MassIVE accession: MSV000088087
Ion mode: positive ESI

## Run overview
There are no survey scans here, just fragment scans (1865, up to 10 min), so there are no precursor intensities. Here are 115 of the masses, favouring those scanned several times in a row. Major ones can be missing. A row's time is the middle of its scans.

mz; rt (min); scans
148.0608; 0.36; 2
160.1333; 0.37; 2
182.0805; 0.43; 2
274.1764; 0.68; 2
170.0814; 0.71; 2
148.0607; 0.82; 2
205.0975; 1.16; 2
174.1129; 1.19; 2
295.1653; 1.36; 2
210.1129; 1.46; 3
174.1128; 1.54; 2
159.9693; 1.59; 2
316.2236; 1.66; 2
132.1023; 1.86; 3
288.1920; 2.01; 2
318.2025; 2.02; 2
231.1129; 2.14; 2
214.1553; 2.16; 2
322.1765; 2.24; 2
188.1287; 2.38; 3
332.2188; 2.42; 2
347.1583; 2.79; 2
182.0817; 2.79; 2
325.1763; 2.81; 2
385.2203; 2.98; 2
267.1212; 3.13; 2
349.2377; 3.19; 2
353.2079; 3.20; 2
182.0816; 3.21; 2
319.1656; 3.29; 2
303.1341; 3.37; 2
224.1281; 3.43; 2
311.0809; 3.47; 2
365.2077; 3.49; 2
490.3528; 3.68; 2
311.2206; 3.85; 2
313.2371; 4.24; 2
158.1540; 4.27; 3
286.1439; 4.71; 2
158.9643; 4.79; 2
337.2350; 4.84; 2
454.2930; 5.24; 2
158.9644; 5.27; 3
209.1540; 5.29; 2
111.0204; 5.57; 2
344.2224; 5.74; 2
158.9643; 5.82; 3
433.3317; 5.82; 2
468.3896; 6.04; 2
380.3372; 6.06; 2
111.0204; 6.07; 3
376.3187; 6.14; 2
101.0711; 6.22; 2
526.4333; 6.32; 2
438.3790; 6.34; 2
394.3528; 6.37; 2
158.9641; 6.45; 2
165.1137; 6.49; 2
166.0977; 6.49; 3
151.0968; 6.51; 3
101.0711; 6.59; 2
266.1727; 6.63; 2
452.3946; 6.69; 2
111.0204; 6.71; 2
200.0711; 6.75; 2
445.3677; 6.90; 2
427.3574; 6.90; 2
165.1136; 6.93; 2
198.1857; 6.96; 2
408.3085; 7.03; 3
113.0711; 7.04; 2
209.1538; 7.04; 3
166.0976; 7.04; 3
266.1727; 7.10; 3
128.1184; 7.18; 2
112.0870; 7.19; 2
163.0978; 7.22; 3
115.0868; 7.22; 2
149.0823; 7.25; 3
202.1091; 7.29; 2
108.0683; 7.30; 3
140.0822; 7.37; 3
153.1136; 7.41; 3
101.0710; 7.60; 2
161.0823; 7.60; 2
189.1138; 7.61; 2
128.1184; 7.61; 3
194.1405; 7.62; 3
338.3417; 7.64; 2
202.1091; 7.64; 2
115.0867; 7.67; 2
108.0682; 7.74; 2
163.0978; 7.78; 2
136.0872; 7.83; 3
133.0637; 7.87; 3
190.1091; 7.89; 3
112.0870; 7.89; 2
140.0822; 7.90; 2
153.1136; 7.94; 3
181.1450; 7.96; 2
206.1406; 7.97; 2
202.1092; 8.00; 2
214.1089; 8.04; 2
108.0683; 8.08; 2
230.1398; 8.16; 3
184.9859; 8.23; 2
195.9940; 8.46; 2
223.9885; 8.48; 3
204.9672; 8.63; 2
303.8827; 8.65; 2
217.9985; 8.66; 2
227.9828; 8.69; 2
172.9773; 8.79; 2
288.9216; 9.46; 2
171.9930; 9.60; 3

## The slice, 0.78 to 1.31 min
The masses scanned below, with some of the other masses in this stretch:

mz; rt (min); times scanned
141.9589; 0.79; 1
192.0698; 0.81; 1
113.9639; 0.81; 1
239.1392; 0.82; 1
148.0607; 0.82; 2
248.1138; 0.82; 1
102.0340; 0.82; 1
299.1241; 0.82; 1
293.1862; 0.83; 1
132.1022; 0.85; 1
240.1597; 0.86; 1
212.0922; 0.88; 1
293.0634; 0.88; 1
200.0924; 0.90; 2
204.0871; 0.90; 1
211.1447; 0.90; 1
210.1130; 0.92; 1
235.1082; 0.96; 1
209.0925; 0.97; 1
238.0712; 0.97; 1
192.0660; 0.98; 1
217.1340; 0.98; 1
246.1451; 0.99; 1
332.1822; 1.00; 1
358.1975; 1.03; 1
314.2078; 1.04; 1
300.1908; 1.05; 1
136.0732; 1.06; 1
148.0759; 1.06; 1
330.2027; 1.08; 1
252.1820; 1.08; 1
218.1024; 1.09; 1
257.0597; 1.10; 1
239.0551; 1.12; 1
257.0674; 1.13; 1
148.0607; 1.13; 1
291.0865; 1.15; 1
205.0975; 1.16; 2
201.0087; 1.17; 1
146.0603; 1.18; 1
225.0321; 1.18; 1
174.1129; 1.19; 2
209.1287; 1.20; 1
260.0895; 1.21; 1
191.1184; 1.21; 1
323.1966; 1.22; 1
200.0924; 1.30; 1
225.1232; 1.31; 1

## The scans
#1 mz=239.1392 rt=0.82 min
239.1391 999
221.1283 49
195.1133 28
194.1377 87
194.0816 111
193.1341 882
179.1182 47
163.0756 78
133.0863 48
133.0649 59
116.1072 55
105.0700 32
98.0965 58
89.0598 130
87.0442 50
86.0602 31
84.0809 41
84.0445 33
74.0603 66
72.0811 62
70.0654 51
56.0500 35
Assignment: The ion is C12H19N2O3+.
Peaks:
  239.1391 C12H19N2O3+ (precursor)
  221.1283 C12H17N2O2+ loss of H2O
  194.0816 C10H12NO3+ loss of C2H7N
  193.1341 C11H17N2O+ loss of CH2O2
  179.1182 C10H15N2O+ loss of C2H4O2
  163.0756 C10H11O2+ loss of C2H8N2O
  133.0649 C9H9O+
  116.1072 C6H14NO+
  98.0965 C6H12N+
  87.0442 C4H7O2+
  84.0809 C5H10N+
  74.0603 C3H8NO+
  72.0811 C4H10N+
  70.0654 C4H8N+
  56.0500 C3H6N+

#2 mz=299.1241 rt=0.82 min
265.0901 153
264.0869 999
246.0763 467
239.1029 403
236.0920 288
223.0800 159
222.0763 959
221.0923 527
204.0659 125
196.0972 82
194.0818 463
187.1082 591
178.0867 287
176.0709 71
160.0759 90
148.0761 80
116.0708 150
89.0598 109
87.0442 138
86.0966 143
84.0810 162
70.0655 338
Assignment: Ion formula probably C13H19N2O6+.
Ranked candidates for C13H15NO6 [M+NH4]+:
  16% O=C(O)CCc1cc(O)c2n(c1=O)C(C(=O)O)CCC2
  84% not listed
Peaks:
  264.0869 C13H14NO5+ loss of H2O + NH3
  246.0763 C13H12NO4+ loss of 2 H2O + NH3
  239.1029 C11H15N2O4+ loss of C2H4O2
  236.0920 C12H14NO4+ loss of CH5NO2
  222.0763 C11H12NO4+ loss of C2H7NO2
  221.0923 C11H13N2O3+ loss of C2H6O3
  204.0659 C11H10NO3+
  196.0972 C10H14NO3+
  194.0818 C10H12NO3+
  187.1082 C8H15N2O3+
  178.0867 C10H12NO2+
  176.0709 C10H10NO2+
  160.0759 C10H10NO+
  148.0761 C9H10NO+
  116.0708 C5H10NO2+
  89.0598 C4H9O2+
  87.0442 C4H7O2+
  86.0966 C5H12N+
  84.0810 C5H10N+
  70.0655 C4H8N+

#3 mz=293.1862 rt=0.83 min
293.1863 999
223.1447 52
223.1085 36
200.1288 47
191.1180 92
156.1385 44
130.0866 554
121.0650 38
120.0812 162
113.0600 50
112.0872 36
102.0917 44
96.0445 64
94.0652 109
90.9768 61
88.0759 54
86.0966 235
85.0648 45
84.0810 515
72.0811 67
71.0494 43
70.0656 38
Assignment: The ion is C16H25N2O3+. Likely class: Carboxylic acids and derivatives.
Peaks:
  293.1863 C16H25N2O3+ (precursor)
  223.1447 C12H19N2O2+ loss of C4H6O
  223.1085 C11H15N2O3+ loss of C5H10
  200.1288 C10H18NO3+ loss of C6H7N
  191.1180 C11H15N2O+
  156.1385 C9H18NO+
  130.0866 C6H12NO2+
  121.0650 C8H9O+
  120.0812 C8H10N+
  113.0600 C6H9O2+
  102.0917 C5H12NO+
  96.0445 C5H6NO+
  94.0652 C6H8N+
  88.0759 C4H10NO+
  86.0966 C5H12N+
  85.0648 C5H9O+
  84.0810 C5H10N+
  72.0811 C4H10N+
  71.0494 C4H7O+
  70.0656 C4H8N+

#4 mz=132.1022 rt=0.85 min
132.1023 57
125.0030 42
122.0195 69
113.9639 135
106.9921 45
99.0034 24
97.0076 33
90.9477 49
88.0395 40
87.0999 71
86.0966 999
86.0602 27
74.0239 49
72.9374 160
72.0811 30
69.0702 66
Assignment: Ion C6H14NO2+, likely [M+H]+ of C6H13NO2; structure open. Likely class: Carboxylic acids and derivatives.
Ranked candidates for C6H13NO2 [M+H]+:
  29% Leucine, CC(C)CC(N)C(=O)O
  12% Isoleucine, CCC(C)C(N)C(=O)O
  5% Norleucine, CCCCC(N)C(=O)O
  54% not listed
Peaks:
  132.1023 C6H14NO2+ (precursor)
  88.0395 C3H6NO2+ loss of C3H8
  86.0966 C5H12N+ loss of CH2O2
  74.0239 C2H4NO2+ loss of C4H10
  69.0702 C5H9+ loss of CH5NO2

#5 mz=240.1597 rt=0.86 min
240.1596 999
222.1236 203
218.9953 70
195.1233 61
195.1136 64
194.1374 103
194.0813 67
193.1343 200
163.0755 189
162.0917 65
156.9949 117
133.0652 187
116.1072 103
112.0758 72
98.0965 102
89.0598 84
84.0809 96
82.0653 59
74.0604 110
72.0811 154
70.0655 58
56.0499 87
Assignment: Ion C13H22NO3+, likely [M+H]+ of C13H21NO3; structure open. This scan alone may not settle the call.
Ranked candidates for C13H21NO3 [M+H]+:
  21% 4-[2-(tert-butylamino)-1-hydroxypropyl]benzene-1,2-diol, CC(NC(C)(C)C)C(O)c1ccc(O)c(O)c1
  3% Cc1c(C(O)CNC(C)(C)C)ccc(O)c1O
  3% Salbutamol, CC(C)(C)NCC(O)c1ccc(O)c(CO)c1
  73% not listed
Peaks:
  240.1596 C13H22NO3+ (precursor)
  163.0755 C10H11O2+
  162.0917 C10H12NO+
  116.1072 C6H14NO+
  112.0758 C6H10NO+
  98.0965 C6H12N+
  84.0809 C5H10N+
  82.0653 C5H8N+
  74.0604 C3H8NO+
  72.0811 C4H10N+
  70.0655 C4H8N+
  56.0499 C3H6N+

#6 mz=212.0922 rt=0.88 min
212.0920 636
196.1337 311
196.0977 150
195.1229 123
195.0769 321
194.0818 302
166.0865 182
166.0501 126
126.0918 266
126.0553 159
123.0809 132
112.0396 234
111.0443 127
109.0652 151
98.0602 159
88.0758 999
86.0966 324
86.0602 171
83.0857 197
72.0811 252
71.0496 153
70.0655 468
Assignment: Ion C10H14NO4+, likely [M+H]+ of C10H13NO4; structure open.
Peaks:
  212.0920 C10H14NO4+ (precursor)
  194.0818 C10H12NO3+ loss of H2O
  166.0865 C9H12NO2+ loss of CH2O2
  166.0501 C8H8NO3+ loss of C2H6O
  126.0918 C7H12NO+ loss of C3H2O3
  126.0553 C6H8NO2+ loss of C4H6O2
  123.0809 C8H11O+ loss of C2H3NO3
  112.0396 C5H6NO2+
  111.0443 C6H7O2+
  109.0652 C7H9O+
  98.0602 C5H8NO+
  88.0758 C4H10NO+
  86.0602 C4H8NO+
  83.0857 C6H11+
  72.0811 C4H10N+
  71.0496 C4H7O+
  70.0655 C4H8N+

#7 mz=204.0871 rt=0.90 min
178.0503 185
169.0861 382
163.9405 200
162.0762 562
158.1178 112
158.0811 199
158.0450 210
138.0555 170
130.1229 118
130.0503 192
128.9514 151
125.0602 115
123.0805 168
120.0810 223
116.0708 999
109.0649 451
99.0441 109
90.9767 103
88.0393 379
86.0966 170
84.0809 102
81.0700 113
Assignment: Ion C8H14NO5+, likely [M+H]+ of C8H13NO5; structure open. Likely class: Carboxylic acids and derivatives.
Ranked candidates for C8H13NO5 [M+H]+:
  15% 2-acetamido-4-ethoxy-4-oxobutanoic acid, CCOC(=O)CC(NC(C)=O)C(=O)O (in silico)
  85% not listed
Peaks:
  162.0762 C6H12NO4+ loss of C2H2O
  158.0811 C7H12NO3+ loss of CH2O2
  158.0450 C6H8NO4+ loss of C2H6O
  138.0555 C7H8NO2+
  130.0503 C5H8NO3+ loss of C3H6O2
  125.0602 C7H9O2+ loss of CH5NO3
  116.0708 C5H10NO2+ loss of C3H4O3
  109.0649 C7H9O+ loss of CH5NO4
  99.0441 C5H7O2+
  88.0393 C3H6NO2+
  86.0966 C5H12N+
  84.0809 C5H10N+
  81.0700 C6H9+

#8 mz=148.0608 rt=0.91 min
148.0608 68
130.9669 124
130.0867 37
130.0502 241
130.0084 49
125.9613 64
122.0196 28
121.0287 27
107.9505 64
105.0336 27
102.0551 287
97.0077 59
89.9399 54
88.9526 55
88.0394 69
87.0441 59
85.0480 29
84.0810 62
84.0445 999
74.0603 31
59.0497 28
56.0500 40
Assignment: [M+H]+ of C5H9NO4. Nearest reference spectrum glutamic acid, NC(CCC(=O)O)C(=O)O; the fit is partial, so an isomer is as likely. (Carboxylic acids and derivatives).
Peaks:
  148.0608 C5H10NO4+ (precursor)
  130.0502 C5H8NO3+ loss of H2O
  102.0551 C4H8NO2+ loss of CH2O2
  88.0394 C3H6NO2+ loss of C2H4O2
  84.0445 C4H6NO+ loss of CH2O2 + H2O
  56.0500 C3H6N+ loss of C2H4O4

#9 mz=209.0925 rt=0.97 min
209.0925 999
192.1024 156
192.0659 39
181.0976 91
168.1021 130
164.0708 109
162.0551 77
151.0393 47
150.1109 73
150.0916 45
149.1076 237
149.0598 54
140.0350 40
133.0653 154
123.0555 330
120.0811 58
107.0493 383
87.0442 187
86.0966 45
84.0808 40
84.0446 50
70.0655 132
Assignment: The ion is C10H13N2O3+.
Peaks:
  209.0925 C10H13N2O3+ (precursor)
  192.0659 C10H10NO3+ loss of NH3
  181.0976 C9H13N2O2+ loss of CO
  164.0708 C9H10NO2+ loss of CH3NO
  162.0551 C9H8NO2+ loss of CH5NO
  151.0393 C8H7O3+ loss of C2H6N2
  150.0916 C9H12NO+ loss of CHNO2
  149.0598 C9H9O2+ loss of CH4N2O
  140.0350 C6H6NO3+ loss of C4H7N
  133.0653 C9H9O+ loss of CH4N2O2
  123.0555 C6H7N2O+ loss of C4H6O2
  120.0811 C8H10N+ loss of C2H3NO3
  107.0493 C7H7O+
  87.0442 C4H7O2+
  84.0808 C5H10N+
  84.0446 C4H6NO+
  70.0655 C4H8N+

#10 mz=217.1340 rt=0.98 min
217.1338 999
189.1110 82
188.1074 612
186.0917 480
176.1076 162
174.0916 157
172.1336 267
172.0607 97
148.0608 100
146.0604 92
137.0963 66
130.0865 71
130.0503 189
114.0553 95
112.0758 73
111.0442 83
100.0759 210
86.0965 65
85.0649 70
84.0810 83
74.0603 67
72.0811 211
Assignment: Ion formula probably C13H17N2O+.
Ranked candidates for C13H16N2O [M+H]+:
  12% Oxantel, CN1CCCN=C1C=Cc1cccc(O)c1
  88% not listed
Peaks:
  217.1338 C13H17N2O+ (precursor)
  188.1074 C12H14NO+ loss of CH3N
  186.0917 C12H12NO+ loss of CH5N
  176.1076 C11H14NO+ loss of C2H3N
  174.0916 C11H12NO+ loss of C2H5N
  146.0604 C9H8NO+ loss of C4H9N
  137.0963 C9H13O+ loss of C4H4N2
  112.0758 C6H10NO+
  100.0759 C5H10NO+
  86.0965 C5H12N+
  85.0649 C5H9O+
  84.0810 C5H10N+
  74.0603 C3H8NO+
  72.0811 C4H10N+

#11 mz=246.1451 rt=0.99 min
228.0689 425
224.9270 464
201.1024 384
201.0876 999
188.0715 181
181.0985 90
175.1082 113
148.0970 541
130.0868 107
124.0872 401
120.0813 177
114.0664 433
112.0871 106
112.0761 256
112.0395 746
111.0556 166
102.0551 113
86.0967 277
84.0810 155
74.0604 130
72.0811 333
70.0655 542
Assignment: Ion formula probably C10H20N3O4+.
Peaks:
  201.0876 C8H13N2O4+ loss of C2H7N
  175.1082 C7H15N2O3+ loss of C3H5NO
  148.0970 C6H14NO3+ loss of C4H6N2O
  130.0868 C6H12NO2+
  124.0872 C6H10N3+
  120.0813 C8H10N+
  114.0664 C4H8N3O+
  112.0871 C5H10N3+
  112.0761 C6H10NO+
  112.0395 C5H6NO2+
  111.0556 C5H7N2O+
  102.0551 C4H8NO2+
  86.0967 C5H12N+
  84.0810 C5H10N+
  74.0604 C3H8NO+
  72.0811 C4H10N+
  70.0655 C4H8N+

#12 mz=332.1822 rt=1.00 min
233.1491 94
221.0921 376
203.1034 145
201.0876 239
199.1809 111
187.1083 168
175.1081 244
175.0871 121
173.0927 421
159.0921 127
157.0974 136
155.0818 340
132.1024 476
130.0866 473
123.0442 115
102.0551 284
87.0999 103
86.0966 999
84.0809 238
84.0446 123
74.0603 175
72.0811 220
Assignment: Ion C14H26N3O6+, likely [M+H]+ of C14H25N3O6; structure open.
Peaks:
  233.1491 C10H21N2O4+ loss of C4H5NO2
  221.0921 C11H13N2O3+
  203.1034 C8H15N2O4+
  201.0876 C8H13N2O4+
  199.1809 C11H23N2O+
  187.1083 C8H15N2O3+
  175.1081 C7H15N2O3+
  175.0871 C10H11N2O+
  173.0927 C7H13N2O3+
  159.0921 C10H11N2+
  157.0974 C7H13N2O2+
  155.0818 C7H11N2O2+
  132.1024 C6H14NO2+
  130.0866 C6H12NO2+
  123.0442 C7H7O2+
  102.0551 C4H8NO2+
  86.0966 C5H12N+
  84.0809 C5H10N+
  84.0446 C4H6NO+
  74.0603 C3H8NO+
  72.0811 C4H10N+

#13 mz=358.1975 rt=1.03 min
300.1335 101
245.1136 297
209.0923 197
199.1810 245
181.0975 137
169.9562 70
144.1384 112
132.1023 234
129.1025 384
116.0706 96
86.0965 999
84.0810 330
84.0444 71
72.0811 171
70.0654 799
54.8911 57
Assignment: Ion C16H28N3O6+, likely [M+H]+ of C16H27N3O6; structure open. Likely class: Carboxylic acids and derivatives.
Ranked candidates for C16H27N3O6 [M+H]+:
  12% Pro-Glu-Ile, CCC(C)C(NC(=O)C(CCC(=O)O)NC(=O)C1CCCN1)C(=O)O
  3% Glu-Ile-Pro, CCC(C)C(NC(=O)C(N)CCC(=O)O)C(=O)N1CCCC1C(=O)O
  85% not listed
Peaks:
  245.1136 C10H17N2O5+
  209.0923 C10H13N2O3+
  199.1810 C11H23N2O+
  181.0975 C9H13N2O2+
  144.1384 C8H18NO+
  132.1023 C6H14NO2+
  129.1025 C6H13N2O+
  116.0706 C5H10NO2+
  86.0965 C5H12N+
  84.0810 C5H10N+
  84.0444 C4H6NO+
  72.0811 C4H10N+
  70.0654 C4H8N+

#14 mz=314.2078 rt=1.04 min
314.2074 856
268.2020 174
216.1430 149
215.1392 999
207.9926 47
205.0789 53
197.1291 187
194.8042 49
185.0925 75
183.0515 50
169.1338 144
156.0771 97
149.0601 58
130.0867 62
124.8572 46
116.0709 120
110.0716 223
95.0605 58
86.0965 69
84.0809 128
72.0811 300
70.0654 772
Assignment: Ion C15H28N3O4+, likely [M+H]+ of C15H27N3O4; structure open.
Ranked candidates for C15H27N3O4 [M+H]+:
  22% Val-Pro-Val, CC(C)C(N)C(=O)N1CCCC1C(=O)NC(C(=O)O)C(C)C
  8% Pro-Val-Val, CC(C)C(NC(=O)C(NC(=O)C1CCCN1)C(C)C)C(=O)O
  6% Val-Val-Pro, CC(C)C(N)C(=O)NC(C(=O)N1CCCC1C(=O)O)C(C)C
  64% not listed
Peaks:
  314.2074 C15H28N3O4+ (precursor)
  268.2020 C14H26N3O2+ loss of CH2O2
  215.1392 C10H19N2O3+ loss of C5H9NO
  197.1291 C10H17N2O2+
  185.0925 C8H13N2O3+
  169.1338 C9H17N2O+
  156.0771 C6H10N3O2+
  149.0601 C9H9O2+
  130.0867 C6H12NO2+
  116.0709 C5H10NO2+
  110.0716 C5H8N3+
  95.0605 C5H7N2+
  86.0965 C5H12N+
  84.0809 C5H10N+
  72.0811 C4H10N+
  70.0654 C4H8N+

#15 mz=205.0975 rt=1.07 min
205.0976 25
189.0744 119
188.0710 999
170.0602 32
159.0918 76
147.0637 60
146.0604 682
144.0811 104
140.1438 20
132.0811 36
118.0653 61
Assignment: Putatively Tryptophan (C11H12N2O2, [M+H]+): OC(=O)C(N)Cc1c[nH]c2ccccc12 The spectrum does not separate it from O=C(O)CNCc1c[nH]c2ccccc12. Compound class: Indoles and derivatives.
Peaks:
  205.0976 C11H13N2O2+ (precursor)
  188.0710 C11H10NO2+ loss of NH3
  170.0602 C11H8NO+ loss of H2O + NH3
  159.0918 C10H11N2+ loss of CH2O2
  146.0604 C9H8NO+ loss of C2H5NO
  144.0811 C10H10N+ loss of CH3NO2
  132.0811 C9H10N+ loss of C2H3NO2
  118.0653 C8H8N+ loss of C3H5NO2

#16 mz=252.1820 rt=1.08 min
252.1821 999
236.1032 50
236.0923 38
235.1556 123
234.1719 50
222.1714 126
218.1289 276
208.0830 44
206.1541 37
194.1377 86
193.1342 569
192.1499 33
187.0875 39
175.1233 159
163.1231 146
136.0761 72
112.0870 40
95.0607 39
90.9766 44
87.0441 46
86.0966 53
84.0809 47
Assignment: Ion formula probably C12H22N5O+.
Ranked candidates for C12H21N5O [M+H]+:
  26% Arglecin, CC(C)Cc1ncc(CCCNC(=N)N)[nH]c1=O
  13% CC(C)C1C(=O)C(CCCNC(=N)N)=NC=C1N
  61% not listed
Peaks:
  252.1821 C12H22N5O+ (precursor)
  235.1556 C12H19N4O+ loss of NH3
  234.1719 C12H20N5+ loss of H2O
  222.1714 C11H20N5+ loss of CH2O
  193.1342 C11H17N2O+ loss of CH5N3
  192.1499 C11H18N3+ loss of CH4N2O
  175.1233 C11H15N2+ loss of CH7N3O
  163.1231 C10H15N2+ loss of C2H7N3O
  136.0761 C8H10NO+
  112.0870 C5H10N3+
  95.0607 C5H7N2+
  86.0966 C5H12N+
  84.0809 C5H10N+

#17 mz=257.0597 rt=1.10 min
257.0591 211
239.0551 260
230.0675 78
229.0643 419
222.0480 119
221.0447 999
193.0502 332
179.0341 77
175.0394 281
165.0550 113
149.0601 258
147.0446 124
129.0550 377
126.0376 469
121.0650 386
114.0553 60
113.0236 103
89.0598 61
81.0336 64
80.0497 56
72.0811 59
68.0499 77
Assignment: Precursor loses CO to 229.0643. By mass alone: 129.0550 C6H9O3+, 121.0650 C8H9O+, 114.0553 C5H8NO2+, 113.0236 C5H5O3+, 89.0598 C4H9O2+, 81.0336 C5H5O+, 80.0497 C5H6N+, 72.0811 C4H10N+, 68.0499 C4H6N+. No confident formula. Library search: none.

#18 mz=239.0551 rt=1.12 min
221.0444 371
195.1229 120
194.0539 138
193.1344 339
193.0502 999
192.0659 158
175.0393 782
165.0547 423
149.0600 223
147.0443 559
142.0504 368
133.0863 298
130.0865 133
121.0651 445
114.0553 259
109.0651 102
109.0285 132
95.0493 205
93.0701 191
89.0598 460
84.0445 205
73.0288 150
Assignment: The ion is C11H11O6+.
Peaks:
  221.0444 C11H9O5+ loss of H2O
  193.0502 C10H9O4+ loss of CH2O2
  175.0393 C10H7O3+ loss of CH2O2 + H2O
  165.0547 C9H9O3+ loss of C2H2O3
  149.0600 C9H9O2+ loss of C2H2O4
  147.0443 C9H7O2+ loss of C2H4O4
  121.0651 C8H9O+
  109.0651 C7H9O+
  109.0285 C6H5O2+
  95.0493 C6H7O+
  93.0701 C7H9+
  73.0288 C3H5O2+

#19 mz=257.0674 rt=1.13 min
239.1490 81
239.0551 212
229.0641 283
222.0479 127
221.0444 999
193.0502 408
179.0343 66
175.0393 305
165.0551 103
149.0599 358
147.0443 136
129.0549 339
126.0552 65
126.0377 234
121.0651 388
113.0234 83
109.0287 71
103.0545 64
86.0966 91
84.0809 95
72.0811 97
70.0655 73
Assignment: Ion C11H13O7+, likely [M+H]+ of C11H12O7; structure open.
Peaks:
  239.0551 C11H11O6+ loss of H2O
  221.0444 C11H9O5+ loss of 2 H2O
  193.0502 C10H9O4+ loss of CH2O2 + H2O
  179.0343 C9H7O4+ loss of C2H6O3
  175.0393 C10H7O3+
  165.0551 C9H9O3+ loss of C2H4O4
  149.0599 C9H9O2+
  147.0443 C9H7O2+
  129.0549 C6H9O3+
  121.0651 C8H9O+
  113.0234 C5H5O3+
  109.0287 C6H5O2+
  103.0545 C8H7+

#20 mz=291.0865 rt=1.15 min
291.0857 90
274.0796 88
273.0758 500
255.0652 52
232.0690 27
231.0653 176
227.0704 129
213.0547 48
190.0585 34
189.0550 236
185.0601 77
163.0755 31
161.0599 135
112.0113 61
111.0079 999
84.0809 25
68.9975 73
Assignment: Ion C15H15O6+, likely [M+H]+ of C15H14O6; structure open.
Peaks:
  291.0857 C15H15O6+ (precursor)
  273.0758 C15H13O5+ loss of H2O
  255.0652 C15H11O4+ loss of 2 H2O
  231.0653 C13H11O4+ loss of C2H4O2
  227.0704 C14H11O3+ loss of CH2O2 + H2O
  213.0547 C13H9O3+ loss of C2H6O3
  189.0550 C11H9O3+
  185.0601 C12H9O2+
  161.0599 C10H9O2+
  111.0079 C5H3O3+
  68.9975 C3HO2+

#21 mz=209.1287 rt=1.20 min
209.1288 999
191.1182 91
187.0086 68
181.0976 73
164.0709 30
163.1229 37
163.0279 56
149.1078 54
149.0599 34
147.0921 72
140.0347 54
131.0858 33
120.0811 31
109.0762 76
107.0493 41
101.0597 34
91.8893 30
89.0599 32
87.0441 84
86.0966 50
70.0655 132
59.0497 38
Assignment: The ion is C11H17N2O2+.
Peaks:
  209.1288 C11H17N2O2+ (precursor)
  191.1182 C11H15N2O+ loss of H2O
  181.0976 C9H13N2O2+ loss of C2H4
  164.0709 C9H10NO2+ loss of C2H7N
  163.1229 C10H15N2+ loss of CH2O2
  149.1078 C9H13N2+ loss of C2H4O2
  149.0599 C9H9O2+ loss of C2H8N2
  147.0921 C9H11N2+ loss of C2H6O2
  131.0858 C10H11+ loss of CH6N2O2
  120.0811 C8H10N+ loss of C3H7NO2
  109.0762 C6H9N2+
  107.0493 C7H7O+
  101.0597 C5H9O2+
  87.0441 C4H7O2+
  86.0966 C5H12N+
  70.0655 C4H8N+
  59.0497 C3H7O+

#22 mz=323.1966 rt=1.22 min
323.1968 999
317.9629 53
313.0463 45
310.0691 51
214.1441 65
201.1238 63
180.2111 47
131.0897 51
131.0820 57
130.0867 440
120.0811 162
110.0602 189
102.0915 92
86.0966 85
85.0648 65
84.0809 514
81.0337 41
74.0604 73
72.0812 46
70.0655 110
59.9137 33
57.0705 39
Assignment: Ion formula probably C17H27N2O4+.
Peaks:
  323.1968 C17H27N2O4+ (precursor)
  214.1441 C11H20NO3+
  201.1238 C9H17N2O3+
  131.0820 C5H11N2O2+
  130.0867 C6H12NO2+
  120.0811 C8H10N+
  110.0602 C6H8NO+
  102.0915 C5H12NO+
  86.0966 C5H12N+
  85.0648 C5H9O+
  84.0809 C5H10N+
  81.0337 C5H5O+
  74.0604 C3H8NO+
  72.0812 C4H10N+
  70.0655 C4H8N+
  57.0705 C4H9+

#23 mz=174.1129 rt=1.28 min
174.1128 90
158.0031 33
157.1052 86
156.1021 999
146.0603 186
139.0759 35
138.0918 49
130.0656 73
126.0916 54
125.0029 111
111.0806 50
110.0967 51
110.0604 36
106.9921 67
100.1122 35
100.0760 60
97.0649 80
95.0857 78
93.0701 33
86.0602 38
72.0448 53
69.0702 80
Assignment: Ion C8H16NO3+, likely [M+H]+ of C8H15NO3; structure open.
Ranked candidates for C8H15NO3 [M+H]+:
  10% 8-amino-3-oxooctanoic acid, NCCCCCC(=O)CC(=O)O
  90% not listed
Peaks:
  174.1128 C8H16NO3+ (precursor)
  156.1021 C8H14NO2+ loss of H2O
  138.0918 C8H12NO+ loss of 2 H2O
  126.0916 C7H12NO+ loss of CH4O2
  111.0806 C7H11O+ loss of CH5NO2
  110.0967 C7H12N+ loss of CH2O2 + H2O
  100.0760 C5H10NO+ loss of C3H6O2
  97.0649 C6H9O+ loss of C2H7NO2
  95.0857 C7H11+ loss of CH5NO3
  72.0448 C3H6NO+
  69.0702 C5H9+

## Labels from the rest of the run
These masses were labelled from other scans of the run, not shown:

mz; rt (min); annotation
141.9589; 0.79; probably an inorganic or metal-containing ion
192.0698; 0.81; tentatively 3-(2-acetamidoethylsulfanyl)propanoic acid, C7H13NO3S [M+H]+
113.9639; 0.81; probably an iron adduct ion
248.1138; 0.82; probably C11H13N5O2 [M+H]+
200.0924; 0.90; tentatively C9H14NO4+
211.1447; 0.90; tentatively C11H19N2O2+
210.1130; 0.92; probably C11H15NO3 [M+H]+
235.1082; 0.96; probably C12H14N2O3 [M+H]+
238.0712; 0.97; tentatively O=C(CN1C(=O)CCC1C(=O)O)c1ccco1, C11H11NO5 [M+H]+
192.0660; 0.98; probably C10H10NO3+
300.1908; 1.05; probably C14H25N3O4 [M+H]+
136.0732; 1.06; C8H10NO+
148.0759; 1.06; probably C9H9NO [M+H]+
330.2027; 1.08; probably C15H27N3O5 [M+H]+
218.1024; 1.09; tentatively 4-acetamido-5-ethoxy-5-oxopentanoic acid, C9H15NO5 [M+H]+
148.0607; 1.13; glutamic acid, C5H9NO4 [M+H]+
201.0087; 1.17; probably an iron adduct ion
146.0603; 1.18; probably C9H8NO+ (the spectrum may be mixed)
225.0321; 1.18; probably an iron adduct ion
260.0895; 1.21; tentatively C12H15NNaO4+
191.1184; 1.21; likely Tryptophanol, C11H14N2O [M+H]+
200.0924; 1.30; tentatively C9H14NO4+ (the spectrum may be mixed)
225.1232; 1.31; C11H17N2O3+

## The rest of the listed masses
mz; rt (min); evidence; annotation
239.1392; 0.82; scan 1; C12H19N2O3+
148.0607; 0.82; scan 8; tentatively glutamic acid or an isomer, C5H9NO4 [M+H]+
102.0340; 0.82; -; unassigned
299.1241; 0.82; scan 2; tentatively C13H19N2O6+
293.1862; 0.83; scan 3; C16H25N2O3+
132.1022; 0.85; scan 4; probably C6H13NO2 [M+H]+
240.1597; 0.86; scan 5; probably C13H21NO3 [M+H]+
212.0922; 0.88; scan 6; probably C10H13NO4 [M+H]+
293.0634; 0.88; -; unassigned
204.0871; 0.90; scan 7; probably C8H13NO5 [M+H]+
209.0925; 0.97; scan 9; C10H13N2O3+
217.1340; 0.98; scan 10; tentatively C13H17N2O+
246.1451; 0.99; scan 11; tentatively C10H20N3O4+
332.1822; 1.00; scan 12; probably C14H25N3O6 [M+H]+
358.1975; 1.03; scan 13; probably C16H27N3O6 [M+H]+
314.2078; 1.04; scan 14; probably C15H27N3O4 [M+H]+
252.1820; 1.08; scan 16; tentatively C12H22N5O+
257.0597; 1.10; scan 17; unassigned
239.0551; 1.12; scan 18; C11H11O6+
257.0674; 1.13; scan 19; probably C11H12O7 [M+H]+
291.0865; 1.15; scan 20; probably C15H14O6 [M+H]+
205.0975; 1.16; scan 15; putatively Tryptophan or an isomer, C11H12N2O2 [M+H]+
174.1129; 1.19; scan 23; probably C8H15NO3 [M+H]+
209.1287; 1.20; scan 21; C11H17N2O2+
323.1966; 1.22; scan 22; tentatively C17H27N2O4+